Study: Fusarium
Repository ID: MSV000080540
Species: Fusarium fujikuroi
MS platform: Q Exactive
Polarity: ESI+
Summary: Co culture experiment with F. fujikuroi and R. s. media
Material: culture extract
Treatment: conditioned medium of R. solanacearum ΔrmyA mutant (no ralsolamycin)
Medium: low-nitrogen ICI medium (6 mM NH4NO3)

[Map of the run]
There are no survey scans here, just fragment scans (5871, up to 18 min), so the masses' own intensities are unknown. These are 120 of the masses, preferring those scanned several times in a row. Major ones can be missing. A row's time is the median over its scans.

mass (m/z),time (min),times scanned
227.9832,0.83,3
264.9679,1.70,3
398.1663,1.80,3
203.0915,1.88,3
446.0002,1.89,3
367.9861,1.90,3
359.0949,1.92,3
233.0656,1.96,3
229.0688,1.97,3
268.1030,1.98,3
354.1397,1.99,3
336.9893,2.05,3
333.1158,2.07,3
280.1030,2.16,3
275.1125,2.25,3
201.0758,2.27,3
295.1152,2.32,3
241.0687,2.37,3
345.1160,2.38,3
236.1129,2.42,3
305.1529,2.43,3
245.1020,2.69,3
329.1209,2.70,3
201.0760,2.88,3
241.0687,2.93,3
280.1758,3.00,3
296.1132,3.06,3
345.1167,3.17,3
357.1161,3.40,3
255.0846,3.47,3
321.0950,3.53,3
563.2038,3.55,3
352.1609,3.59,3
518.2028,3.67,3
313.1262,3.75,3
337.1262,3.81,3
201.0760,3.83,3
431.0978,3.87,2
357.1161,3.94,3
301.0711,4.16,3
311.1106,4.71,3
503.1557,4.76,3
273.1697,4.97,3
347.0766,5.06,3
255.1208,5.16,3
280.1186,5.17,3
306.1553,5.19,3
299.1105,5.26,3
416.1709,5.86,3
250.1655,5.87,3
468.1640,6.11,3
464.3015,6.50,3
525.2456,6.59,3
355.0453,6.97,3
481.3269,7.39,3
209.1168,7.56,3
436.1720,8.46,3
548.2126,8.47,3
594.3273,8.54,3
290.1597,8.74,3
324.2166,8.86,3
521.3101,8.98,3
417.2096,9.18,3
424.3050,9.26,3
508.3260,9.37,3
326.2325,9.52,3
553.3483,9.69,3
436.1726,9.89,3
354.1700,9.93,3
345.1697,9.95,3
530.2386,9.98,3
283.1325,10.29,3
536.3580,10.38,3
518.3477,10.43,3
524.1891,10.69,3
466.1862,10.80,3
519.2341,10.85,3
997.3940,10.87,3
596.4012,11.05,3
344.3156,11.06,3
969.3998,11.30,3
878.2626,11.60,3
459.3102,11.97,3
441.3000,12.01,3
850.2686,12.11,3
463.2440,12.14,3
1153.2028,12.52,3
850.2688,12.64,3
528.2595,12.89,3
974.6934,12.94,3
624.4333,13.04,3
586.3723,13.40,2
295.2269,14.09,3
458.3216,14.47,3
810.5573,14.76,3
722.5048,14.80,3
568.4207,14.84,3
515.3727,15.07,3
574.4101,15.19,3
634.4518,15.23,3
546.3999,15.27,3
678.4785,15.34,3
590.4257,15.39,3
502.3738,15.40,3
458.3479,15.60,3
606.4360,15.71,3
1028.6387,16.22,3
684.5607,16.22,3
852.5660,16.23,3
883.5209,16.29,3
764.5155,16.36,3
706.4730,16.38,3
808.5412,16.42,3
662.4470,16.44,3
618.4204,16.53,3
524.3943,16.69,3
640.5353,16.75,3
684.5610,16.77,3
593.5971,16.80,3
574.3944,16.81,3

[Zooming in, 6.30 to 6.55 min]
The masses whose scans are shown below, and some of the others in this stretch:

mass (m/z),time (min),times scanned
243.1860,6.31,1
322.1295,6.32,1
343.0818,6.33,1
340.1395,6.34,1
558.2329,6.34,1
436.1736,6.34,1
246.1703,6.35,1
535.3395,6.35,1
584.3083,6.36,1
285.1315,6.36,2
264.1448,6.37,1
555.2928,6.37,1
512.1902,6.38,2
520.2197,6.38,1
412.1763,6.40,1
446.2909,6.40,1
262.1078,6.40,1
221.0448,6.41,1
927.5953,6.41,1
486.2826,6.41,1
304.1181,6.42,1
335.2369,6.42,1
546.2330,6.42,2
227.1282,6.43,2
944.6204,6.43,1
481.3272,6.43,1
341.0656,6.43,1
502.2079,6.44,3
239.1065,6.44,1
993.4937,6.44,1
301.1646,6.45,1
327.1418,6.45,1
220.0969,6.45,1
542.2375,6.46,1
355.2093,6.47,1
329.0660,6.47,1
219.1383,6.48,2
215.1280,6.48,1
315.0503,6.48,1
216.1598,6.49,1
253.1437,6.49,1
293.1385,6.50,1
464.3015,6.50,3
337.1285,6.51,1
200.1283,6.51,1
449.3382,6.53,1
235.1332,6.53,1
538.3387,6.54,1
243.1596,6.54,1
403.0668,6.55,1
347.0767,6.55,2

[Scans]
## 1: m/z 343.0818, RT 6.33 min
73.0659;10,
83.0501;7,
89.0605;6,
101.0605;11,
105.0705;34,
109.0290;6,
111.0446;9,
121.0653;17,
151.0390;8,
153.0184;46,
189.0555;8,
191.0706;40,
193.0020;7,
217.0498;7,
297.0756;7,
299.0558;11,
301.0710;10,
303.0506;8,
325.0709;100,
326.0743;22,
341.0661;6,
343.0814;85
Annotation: Precursor ion composition C18H15O7+; no structure assigned.
Peaks: 343.0814: precursor; 325.0709: C18H13O6+; 303.0506: C15H11O7+; 301.0710: C16H13O6+; 299.0558: C16H11O6+; 297.0756: C17H13O5+; 217.0498: C12H9O4+; 191.0706: C11H11O3+; 189.0555: C11H9O3+; 153.0184: C7H5O4+; 151.0390: C8H7O3+; 121.0653: C8H9O+; 111.0446: C6H7O2+; 109.0290: C6H5O2+; 105.0705: C8H9+; 83.0501: C5H7O+

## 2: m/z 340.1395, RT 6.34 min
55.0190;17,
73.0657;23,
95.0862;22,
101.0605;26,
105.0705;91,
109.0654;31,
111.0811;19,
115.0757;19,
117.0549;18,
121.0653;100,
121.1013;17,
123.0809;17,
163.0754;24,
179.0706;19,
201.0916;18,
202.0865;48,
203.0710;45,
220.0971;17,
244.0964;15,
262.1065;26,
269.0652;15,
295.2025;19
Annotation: Formula candidates: C16H22NO7+ 0.76. If C16H22NO7+: fragment formulas: 220.0971 C12H14NO3+, 203.0710 C12H11O3+, 202.0865 C12H12NO2+, 201.0916 C13H13O2+, 179.0706 C10H11O3+, 163.0754 C10H11O2+, 123.0809 C8H11O+, 121.1013 C9H13+, 121.0653 C8H9O+, 117.0549 C5H9O3+, 115.0757 C6H11O2+, 111.0811 C7H11O+, 109.0654 C7H9O+, 105.0705 C8H9+, 101.0605 C5H9O2+, 95.0862 C7H11+, 73.0657 C4H9O+, 55.0190 C3H3O+.

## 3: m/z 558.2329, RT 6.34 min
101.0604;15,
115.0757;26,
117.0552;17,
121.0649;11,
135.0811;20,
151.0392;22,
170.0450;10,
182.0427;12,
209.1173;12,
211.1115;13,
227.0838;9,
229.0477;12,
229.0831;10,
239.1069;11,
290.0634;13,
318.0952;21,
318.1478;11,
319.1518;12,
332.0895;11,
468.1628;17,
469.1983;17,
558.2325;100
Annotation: Small ions: 135.0811 C9H11O+, 117.0552 C5H9O3+, 115.0757 C6H11O2+, 101.0604 C5H9O2+.

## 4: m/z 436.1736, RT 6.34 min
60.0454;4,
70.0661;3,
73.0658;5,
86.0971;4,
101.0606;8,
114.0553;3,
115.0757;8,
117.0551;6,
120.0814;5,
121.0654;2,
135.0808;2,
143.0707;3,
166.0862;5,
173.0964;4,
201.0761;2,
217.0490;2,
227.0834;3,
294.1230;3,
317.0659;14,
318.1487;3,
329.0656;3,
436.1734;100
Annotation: Best ion formula, uncertain: C23H27NNaO6+.
Peaks: 436.1734: precursor; 294.1230: C17H19NaO3+•; 201.0761: C9H13O5+; 173.0964: C12H13O+; 166.0862: C9H12NO2+; 143.0707: C7H11O3+; 135.0808: C9H11O+; 121.0654: C8H9O+; 120.0814: C8H10N+; 117.0551: C5H9O3+; 115.0757: C6H11O2+; 114.0553: C5H8NO2+; 101.0606: C5H9O2+; 86.0971: C5H12N+; 73.0658: C4H9O+; 70.0661: C4H8N+; 60.0454: C2H6NO+

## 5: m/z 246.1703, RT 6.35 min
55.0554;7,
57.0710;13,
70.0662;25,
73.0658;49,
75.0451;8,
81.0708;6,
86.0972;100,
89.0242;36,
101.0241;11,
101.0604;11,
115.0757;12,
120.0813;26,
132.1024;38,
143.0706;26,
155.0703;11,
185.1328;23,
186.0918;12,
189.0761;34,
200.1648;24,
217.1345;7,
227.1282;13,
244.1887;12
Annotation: The ion is C12H24NO4+. Likely class: Carboxylic acids and derivatives.
Peaks: 200.1648: C11H22NO2+; 143.0706: C7H11O3+; 132.1024: C6H14NO2+; 120.0813: C8H10N+; 115.0757: C6H11O2+; 101.0604: C5H9O2+; 101.0241: C4H5O3+; 89.0242: C3H5O3+; 86.0972: C5H12N+; 81.0708: C6H9+; 75.0451: C3H7O2+; 73.0658: C4H9O+; 70.0662: C4H8N+; 57.0710: C4H9+; 55.0554: C4H7+

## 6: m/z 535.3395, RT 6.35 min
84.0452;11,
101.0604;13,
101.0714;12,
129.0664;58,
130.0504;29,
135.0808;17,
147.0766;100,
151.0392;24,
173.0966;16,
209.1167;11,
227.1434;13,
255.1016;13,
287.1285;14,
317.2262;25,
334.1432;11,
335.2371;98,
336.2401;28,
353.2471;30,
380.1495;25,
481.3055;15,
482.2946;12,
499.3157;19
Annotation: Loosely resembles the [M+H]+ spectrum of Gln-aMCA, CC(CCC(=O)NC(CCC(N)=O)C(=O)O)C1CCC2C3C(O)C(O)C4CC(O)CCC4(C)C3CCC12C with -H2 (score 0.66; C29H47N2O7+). Small ions: 147.0766 C5H11N2O3+, 135.0808 C9H11O+, 130.0504 C5H8NO3+, 129.0664 C5H9N2O2+, 101.0714 C4H9N2O+, 101.0604 C5H9O2+, 84.0452 C4H6NO+.

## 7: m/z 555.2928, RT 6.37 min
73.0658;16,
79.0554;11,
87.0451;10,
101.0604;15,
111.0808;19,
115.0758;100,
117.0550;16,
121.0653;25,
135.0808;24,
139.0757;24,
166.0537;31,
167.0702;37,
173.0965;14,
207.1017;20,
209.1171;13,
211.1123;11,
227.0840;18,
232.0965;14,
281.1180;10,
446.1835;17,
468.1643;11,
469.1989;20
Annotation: Small ions: 135.0808 C9H11O+, 121.0653 C8H9O+, 117.0550 C5H9O3+, 115.0758 C6H11O2+, 111.0808 C7H11O+, 101.0604 C5H9O2+, 87.0451 C4H7O2+, 73.0658 C4H9O+.

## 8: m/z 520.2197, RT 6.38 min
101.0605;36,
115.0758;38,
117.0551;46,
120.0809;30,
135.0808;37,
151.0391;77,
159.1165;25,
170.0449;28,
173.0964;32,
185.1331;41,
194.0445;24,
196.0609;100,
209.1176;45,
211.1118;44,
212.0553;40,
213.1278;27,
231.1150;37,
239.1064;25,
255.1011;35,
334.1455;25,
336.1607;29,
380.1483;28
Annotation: Small ions: 135.0808 C9H11O+, 120.0809 C8H10N+, 117.0551 C5H9O3+, 115.0758 C6H11O2+, 101.0605 C5H9O2+.

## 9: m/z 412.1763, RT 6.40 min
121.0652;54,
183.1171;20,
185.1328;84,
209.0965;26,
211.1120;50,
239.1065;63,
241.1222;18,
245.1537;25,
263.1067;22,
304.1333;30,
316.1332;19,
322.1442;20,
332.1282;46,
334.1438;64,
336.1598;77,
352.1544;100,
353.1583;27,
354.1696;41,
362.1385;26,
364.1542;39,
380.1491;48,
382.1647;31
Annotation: Reads as metal adduct ion.

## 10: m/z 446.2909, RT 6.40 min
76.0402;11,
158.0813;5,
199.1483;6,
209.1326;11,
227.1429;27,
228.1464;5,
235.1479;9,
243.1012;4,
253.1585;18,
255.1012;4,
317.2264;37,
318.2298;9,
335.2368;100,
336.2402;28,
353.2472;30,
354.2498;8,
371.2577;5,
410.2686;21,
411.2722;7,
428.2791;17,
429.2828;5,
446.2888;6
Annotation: [M+H-H2O]+ of C26H41NO6; a weak lead is 7-oxo-glycodeoxycholate, CC(CCC(=O)NCC(=O)O)C1CCC2C3C(=O)CC4CC(O)CCC4(C)C3CC(O)C12C or something close to it. Likely class: Steroids and steroid derivatives.
Chance of each structure for C26H41NO6 [M+H-H2O]+: 7-oxo-glycodeoxycholate, CC(CCC(=O)NCC(=O)O)C1CCC2C3C(=O)CC4CC(O)CCC4(C)C3CC(O)C12C, p=42%; other, p=58%
Peaks: 446.2888: precursor; 353.2472: C24H33O2+; 335.2368: C24H31O+; 317.2264: C24H29+; 253.1585: C18H21O+; 227.1429: C16H19O+; 209.1326: C16H17+; 199.1483: C15H19+; 158.0813: C7H12NO3+; 76.0402: C2H6NO2+

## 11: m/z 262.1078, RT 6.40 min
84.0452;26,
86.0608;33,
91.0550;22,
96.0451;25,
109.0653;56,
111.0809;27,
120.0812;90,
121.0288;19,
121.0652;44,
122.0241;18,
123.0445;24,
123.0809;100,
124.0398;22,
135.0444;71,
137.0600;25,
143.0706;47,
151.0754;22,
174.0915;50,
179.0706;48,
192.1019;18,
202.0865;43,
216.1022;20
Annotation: Best ion formula, uncertain: C14H16NO4+.
Peaks: 216.1022: C13H14NO2+; 202.0865: C12H12NO2+; 192.1019: C11H14NO2+; 179.0706: C10H11O3+; 174.0915: C11H12NO+; 151.0754: C9H11O2+; 143.0706: C7H11O3+; 137.0600: C8H9O2+; 135.0444: C8H7O2+; 124.0398: C6H6NO2+; 123.0809: C8H11O+; 123.0445: C7H7O2+; 122.0241: C6H4NO2+; 121.0652: C8H9O+; 121.0288: C7H5O2+; 120.0812: C8H10N+; 111.0809: C7H11O+; 109.0653: C7H9O+; 96.0451: C5H6NO+; 91.0550: C7H7+; 86.0608: C4H8NO+; 84.0452: C4H6NO+

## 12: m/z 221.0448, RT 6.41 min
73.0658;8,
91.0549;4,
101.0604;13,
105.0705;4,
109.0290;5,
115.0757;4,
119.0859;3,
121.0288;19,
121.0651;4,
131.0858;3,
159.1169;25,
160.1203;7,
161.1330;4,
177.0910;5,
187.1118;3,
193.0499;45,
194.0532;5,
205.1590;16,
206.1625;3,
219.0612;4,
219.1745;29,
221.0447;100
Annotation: Losses from the precursor: CO to 193.0499. Small ions: 109.0290 C6H5O2+, 91.0549 C7H7+.

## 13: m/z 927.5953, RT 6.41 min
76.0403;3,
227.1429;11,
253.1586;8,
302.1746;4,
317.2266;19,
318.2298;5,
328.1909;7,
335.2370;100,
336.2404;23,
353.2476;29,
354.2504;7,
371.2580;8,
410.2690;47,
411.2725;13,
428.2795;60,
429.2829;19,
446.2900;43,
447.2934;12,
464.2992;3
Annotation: Appears at about the same time as scan 10, and together they fit one molecule, C26H41NO6, as [M+H-H2O]+ there and [2M+H]+ here. The ion is then C52H83N2O12+.
Peaks: 446.2900: C26H40NO5+; 428.2795: C26H38NO4+; 410.2690: C26H36NO3+; 371.2580: C24H35O3+; 353.2476: C24H33O2+; 335.2370: C24H31O+; 328.1909: C20H26NO3+; 317.2266: C24H29+; 253.1586: C18H21O+; 227.1429: C16H19O+

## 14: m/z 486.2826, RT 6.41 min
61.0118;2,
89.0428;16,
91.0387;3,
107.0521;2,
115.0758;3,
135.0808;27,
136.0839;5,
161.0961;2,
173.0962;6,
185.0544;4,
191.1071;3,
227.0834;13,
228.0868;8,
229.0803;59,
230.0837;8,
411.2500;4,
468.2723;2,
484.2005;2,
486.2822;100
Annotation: Best ion formula, uncertain: C26H41NNaO6+. This ion alone may not settle the call.

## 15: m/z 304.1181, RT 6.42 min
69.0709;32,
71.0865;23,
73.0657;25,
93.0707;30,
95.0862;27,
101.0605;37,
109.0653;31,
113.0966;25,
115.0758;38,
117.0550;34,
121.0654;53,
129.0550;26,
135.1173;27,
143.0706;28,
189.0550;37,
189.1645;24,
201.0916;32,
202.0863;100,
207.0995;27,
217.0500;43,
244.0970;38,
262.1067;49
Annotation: Best ion formula, uncertain: C16H18NO5+.
Peaks: 244.0970: C14H14NO3+; 217.0500: C12H9O4+; 202.0863: C12H12NO2+; 201.0916: C13H13O2+; 189.0550: C11H9O3+; 143.0706: C7H11O3+; 135.1173: C10H15+; 129.0550: C6H9O3+; 121.0654: C8H9O+; 117.0550: C5H9O3+; 115.0758: C6H11O2+; 113.0966: C7H13O+; 109.0653: C7H9O+; 101.0605: C5H9O2+; 95.0862: C7H11+; 93.0707: C7H9+; 73.0657: C4H9O+; 71.0865: C5H11+; 69.0709: C5H9+

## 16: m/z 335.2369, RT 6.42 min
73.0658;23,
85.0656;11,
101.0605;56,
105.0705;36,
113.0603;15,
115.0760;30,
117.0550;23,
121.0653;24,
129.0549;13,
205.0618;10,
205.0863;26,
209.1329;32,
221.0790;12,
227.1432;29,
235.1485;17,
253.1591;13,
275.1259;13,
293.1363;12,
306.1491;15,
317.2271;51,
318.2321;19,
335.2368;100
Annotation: Best ion formula, uncertain: C24H31O+. Possibly formed in the source.
Peaks: 335.2368: precursor; 317.2271: C24H29+; 253.1591: C18H21O+; 235.1485: C18H19+; 227.1432: C16H19O+; 209.1329: C16H17+; 121.0653: C8H9O+; 105.0705: C8H9+; 85.0656: C5H9O+; 73.0658: C4H9O+

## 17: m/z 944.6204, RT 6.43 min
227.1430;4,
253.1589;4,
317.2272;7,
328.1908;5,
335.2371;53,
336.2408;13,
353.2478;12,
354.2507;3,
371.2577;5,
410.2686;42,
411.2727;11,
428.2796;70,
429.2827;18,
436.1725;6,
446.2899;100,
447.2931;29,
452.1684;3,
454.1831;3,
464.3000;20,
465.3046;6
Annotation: Elutes with scan 10, and together they fit one molecule, C26H41NO6, as [M+H-H2O]+ there and [2M+NH4]+ here. Tentatively 7-oxo-glycodeoxycholate, CC(CCC(=O)NCC(=O)O)C1CCC2C3C(=O)CC4CC(O)CCC4(C)C3CC(O)C12C (C26H41NO6, [2M+NH4]+). Likely class: Steroids and steroid derivatives. This ion alone may not settle the call.
Peaks: 446.2899: C26H40NO5+; 428.2796: C26H38NO4+; 353.2478: C24H33O2+; 328.1908: C20H26NO3+; 317.2272: C24H29+; 227.1430: C16H19O+

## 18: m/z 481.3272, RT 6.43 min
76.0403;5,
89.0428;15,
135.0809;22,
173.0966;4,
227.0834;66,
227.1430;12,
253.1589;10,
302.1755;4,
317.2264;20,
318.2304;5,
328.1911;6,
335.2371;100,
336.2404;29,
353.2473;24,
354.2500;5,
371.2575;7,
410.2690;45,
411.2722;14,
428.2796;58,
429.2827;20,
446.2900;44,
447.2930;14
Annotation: Elutes with scan 10, and together they fit one molecule, C26H41NO6, as [M+H-H2O]+ there and [M+NH4]+ here. So this ion is probably C26H45N2O6+.
Chance of each structure for C26H41NO6 [M+NH4]+: 7-oxo-glycodeoxycholate, CC(CCC(=O)NCC(=O)O)C1CCC2C3C(=O)CC4CC(O)CCC4(C)C3CC(O)C12C, p=60%; other, p=40%
Peaks: 446.2900: C26H40NO5+; 428.2796: C26H38NO4+; 410.2690: C26H36NO3+; 353.2473: C24H33O2+; 335.2371: C24H31O+; 317.2264: C24H29+; 253.1589: C18H21O+; 227.1430: C16H19O+; 227.0834: C13H11N2O2+; 173.0966: C12H13O+; 135.0809: C9H11O+; 76.0403: C2H6NO2+

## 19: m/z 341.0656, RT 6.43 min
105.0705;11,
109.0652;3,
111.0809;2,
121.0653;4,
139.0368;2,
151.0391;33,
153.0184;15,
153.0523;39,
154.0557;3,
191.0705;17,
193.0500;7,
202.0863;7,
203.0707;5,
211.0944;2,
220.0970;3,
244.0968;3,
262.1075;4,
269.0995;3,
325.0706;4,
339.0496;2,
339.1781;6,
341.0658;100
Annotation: Reads as metal adduct ion.

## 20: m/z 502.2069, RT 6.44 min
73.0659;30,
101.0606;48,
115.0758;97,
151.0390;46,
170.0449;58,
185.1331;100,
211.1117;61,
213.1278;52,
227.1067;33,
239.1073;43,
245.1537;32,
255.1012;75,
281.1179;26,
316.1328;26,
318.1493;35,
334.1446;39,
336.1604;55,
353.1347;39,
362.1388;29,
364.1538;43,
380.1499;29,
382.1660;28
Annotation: Likely formula C26H31NO9 ([M+H]+, ion C26H32NO9+). This scan alone may not settle the call.
Peaks: 382.1660: C22H24NO5+; 380.1499: C22H22NO5+; 364.1538: C19H24O7+•; 362.1388: C19H22O7+•; 336.1604: C21H22NO3+; 334.1446: C21H20NO3+; 318.1493: C21H20NO2+; 316.1328: C18H20O5+•; 281.1179: C18H17O3+; 245.1537: C16H21O2+; 239.1073: C16H15O2+; 227.1067: C15H15O2+; 213.1278: C15H17O+; 211.1117: C15H15O+; 185.1331: C14H17+; 170.0449: C7H8NO4+; 151.0390: C8H7O3+; 115.0758: C6H11O2+; 101.0606: C5H9O2+; 73.0659: C4H9O+

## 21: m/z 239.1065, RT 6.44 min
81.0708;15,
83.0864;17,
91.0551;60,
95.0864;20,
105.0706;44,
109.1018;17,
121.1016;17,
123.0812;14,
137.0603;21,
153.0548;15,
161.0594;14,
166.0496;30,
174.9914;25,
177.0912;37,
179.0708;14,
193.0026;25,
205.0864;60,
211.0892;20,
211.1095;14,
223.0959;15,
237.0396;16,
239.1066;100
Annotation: Losses from the precursor: C6H6 to 161.0594. Small ions: 123.0812 C8H11O+, 121.1016 C9H13+, 109.1018 C8H13+, 105.0706 C8H9+, 95.0864 C7H11+, 91.0551 C7H7+, 83.0864 C6H11+, 81.0708 C6H9+.

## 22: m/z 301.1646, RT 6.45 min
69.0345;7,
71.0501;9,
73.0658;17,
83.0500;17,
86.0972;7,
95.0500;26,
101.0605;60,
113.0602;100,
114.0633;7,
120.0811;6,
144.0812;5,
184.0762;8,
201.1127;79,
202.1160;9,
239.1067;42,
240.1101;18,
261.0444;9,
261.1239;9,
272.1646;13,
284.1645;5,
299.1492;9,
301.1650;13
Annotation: Best ion formula, uncertain: C15H25O6+. This spectrum alone may not be enough to confirm it.
Chance of each structure for C15H24O6 [M+H]+: bis(oxiran-2-ylmethyl) nonanedioate, O=C(CCCCCCCC(=O)OCC1CO1)OCC1CO1, p=26%; other, p=74%
Peaks: 301.1650: precursor; 201.1127: C10H17O4+; 113.0602: C6H9O2+; 101.0605: C5H9O2+; 95.0500: C6H7O+; 83.0500: C5H7O+; 73.0658: C4H9O+; 71.0501: C4H7O+; 69.0345: C4H5O+

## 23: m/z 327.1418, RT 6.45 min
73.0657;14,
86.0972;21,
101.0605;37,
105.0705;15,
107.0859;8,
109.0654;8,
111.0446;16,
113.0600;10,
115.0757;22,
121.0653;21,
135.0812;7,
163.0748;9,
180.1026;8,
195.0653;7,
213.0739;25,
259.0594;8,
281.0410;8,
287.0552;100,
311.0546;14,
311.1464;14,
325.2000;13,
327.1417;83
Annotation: Small ions: 135.0812 C9H11O+, 121.0653 C8H9O+, 115.0757 C6H11O2+, 113.0600 C6H9O2+, 111.0446 C6H7O2+, 109.0654 C7H9O+, 107.0859 C8H11+, 105.0705 C8H9+, 101.0605 C5H9O2+, 86.0972 C5H12N+, 73.0657 C4H9O+.

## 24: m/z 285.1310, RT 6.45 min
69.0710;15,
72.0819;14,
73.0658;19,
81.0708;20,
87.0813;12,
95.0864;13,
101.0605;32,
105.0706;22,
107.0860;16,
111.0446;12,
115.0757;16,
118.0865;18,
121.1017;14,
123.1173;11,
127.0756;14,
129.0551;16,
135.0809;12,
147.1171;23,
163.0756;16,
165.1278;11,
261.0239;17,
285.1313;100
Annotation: Small ions: 147.1171 C11H15+, 135.0809 C9H11O+, 129.0551 C6H9O3+, 123.1173 C9H15+, 121.1017 C9H13+, 118.0865 C5H12NO2+, 115.0757 C6H11O2+, 107.0860 C8H11+, 105.0706 C8H9+, 101.0605 C5H9O2+, 95.0864 C7H11+, 87.0813 C5H11O+, 81.0708 C6H9+, 73.0658 C4H9O+.

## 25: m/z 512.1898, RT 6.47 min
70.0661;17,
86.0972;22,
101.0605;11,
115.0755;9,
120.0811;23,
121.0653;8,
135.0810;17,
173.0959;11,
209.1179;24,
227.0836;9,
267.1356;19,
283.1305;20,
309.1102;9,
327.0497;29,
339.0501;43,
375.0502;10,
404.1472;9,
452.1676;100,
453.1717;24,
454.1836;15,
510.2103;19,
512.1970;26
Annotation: Formula candidates: C25H31NNaO9+ 0.13. Small ions: 135.0810 C9H11O+, 121.0653 C8H9O+, 120.0811 C8H10N+, 101.0605 C5H9O2+, 86.0972 C5H12N+, 70.0661 C4H8N+.

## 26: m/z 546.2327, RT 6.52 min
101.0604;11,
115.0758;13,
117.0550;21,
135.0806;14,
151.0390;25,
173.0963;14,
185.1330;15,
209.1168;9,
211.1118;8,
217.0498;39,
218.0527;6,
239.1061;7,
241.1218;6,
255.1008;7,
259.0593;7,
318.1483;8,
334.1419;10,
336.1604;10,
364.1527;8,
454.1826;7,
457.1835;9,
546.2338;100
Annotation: Best ion formula, uncertain: C28H36NO10+.
Peaks: 546.2338: precursor; 364.1527: C19H24O7+•; 336.1604: C21H22NO3+; 334.1419: C18H22O6+•; 318.1483: C18H22O5+•; 217.0498: C12H9O4+; 211.1118: C15H15O+; 185.1330: C14H17+; 173.0963: C12H13O+; 151.0390: C8H7O3+; 135.0806: C9H11O+; 117.0550: C5H9O3+; 115.0758: C6H11O2+; 101.0604: C5H9O2+

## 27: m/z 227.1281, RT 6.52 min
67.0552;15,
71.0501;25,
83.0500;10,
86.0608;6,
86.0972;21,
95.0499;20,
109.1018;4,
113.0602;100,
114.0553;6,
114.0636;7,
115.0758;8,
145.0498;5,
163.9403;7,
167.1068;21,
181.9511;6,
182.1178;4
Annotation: Losses from the precursor: C2H4O2 to 167.1068. Small ions: 115.0758 C6H11O2+, 113.0602 C6H9O2+, 95.0499 C6H7O+, 86.0972 C5H12N+, 83.0500 C5H7O+, 71.0501 C4H7O+, 67.0552 C5H7+.

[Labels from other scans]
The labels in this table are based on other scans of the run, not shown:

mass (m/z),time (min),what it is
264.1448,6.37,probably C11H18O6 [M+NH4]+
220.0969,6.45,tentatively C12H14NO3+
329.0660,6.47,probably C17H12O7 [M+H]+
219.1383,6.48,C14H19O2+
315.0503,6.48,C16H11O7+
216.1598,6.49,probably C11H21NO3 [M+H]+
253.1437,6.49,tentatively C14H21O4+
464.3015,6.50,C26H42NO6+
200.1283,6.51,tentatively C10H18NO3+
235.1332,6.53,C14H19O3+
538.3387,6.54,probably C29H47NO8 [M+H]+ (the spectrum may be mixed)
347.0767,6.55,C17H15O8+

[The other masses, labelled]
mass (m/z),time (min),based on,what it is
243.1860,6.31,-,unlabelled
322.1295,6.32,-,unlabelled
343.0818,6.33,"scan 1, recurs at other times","C18H15O7+ (perhaps background, or a peak's tail)"
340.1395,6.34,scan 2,unlabelled
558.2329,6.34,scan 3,unlabelled
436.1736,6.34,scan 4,tentatively C23H27NNaO6+
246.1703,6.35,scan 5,C12H24NO4+
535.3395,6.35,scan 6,unlabelled
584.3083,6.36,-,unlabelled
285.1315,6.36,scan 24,unlabelled
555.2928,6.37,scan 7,unlabelled
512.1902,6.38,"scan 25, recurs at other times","unlabelled (perhaps background, or a peak's tail)"
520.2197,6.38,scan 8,unlabelled
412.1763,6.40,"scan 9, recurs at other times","probably a metal adduct ion (perhaps background, or a peak's tail)"
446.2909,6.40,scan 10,"tentatively 7-oxo-glycodeoxycholate or an isomer, C26H41NO6 [M+H-H2O]+"
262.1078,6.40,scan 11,tentatively C14H16NO4+
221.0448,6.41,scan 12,unlabelled
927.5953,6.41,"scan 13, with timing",probably [2M+H]+ of the molecule that gives 446.2909 (tentatively 7-oxo-glycodeoxycholate or an isomer)
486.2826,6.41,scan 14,tentatively C26H41NNaO6+
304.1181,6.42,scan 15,tentatively C16H18NO5+
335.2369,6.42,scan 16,tentatively C24H31O+
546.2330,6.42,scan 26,tentatively C28H36NO10+
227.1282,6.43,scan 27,unlabelled
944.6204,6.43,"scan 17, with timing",probably [2M+NH4]+ of the molecule that gives 446.2909 (tentatively 7-oxo-glycodeoxycholate or an isomer)
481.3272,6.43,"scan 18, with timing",probably [M+NH4]+ of the molecule that gives 446.2909 (tentatively 7-oxo-glycodeoxycholate or an isomer)
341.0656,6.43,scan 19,probably a metal adduct ion
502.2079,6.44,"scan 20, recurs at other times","probably C26H31NO9 [M+H]+ (perhaps background, or a peak's tail)"
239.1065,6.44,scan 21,unlabelled
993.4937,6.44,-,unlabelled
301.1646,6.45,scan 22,tentatively C15H25O6+
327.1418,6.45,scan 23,unlabelled
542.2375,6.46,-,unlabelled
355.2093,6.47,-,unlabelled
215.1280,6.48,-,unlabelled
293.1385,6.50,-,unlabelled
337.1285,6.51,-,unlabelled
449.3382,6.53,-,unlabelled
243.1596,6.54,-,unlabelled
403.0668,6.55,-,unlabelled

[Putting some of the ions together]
- At 6.40 min, 4 masses probably come from one molecule, tentatively 7-oxo-glycodeoxycholate or an isomer (C26H41NO6): 446.2909 [M+H-H2O]+, 481.3272 [M+NH4]+, 927.5953 [2M+H]+ and 944.6204 [2M+NH4]+.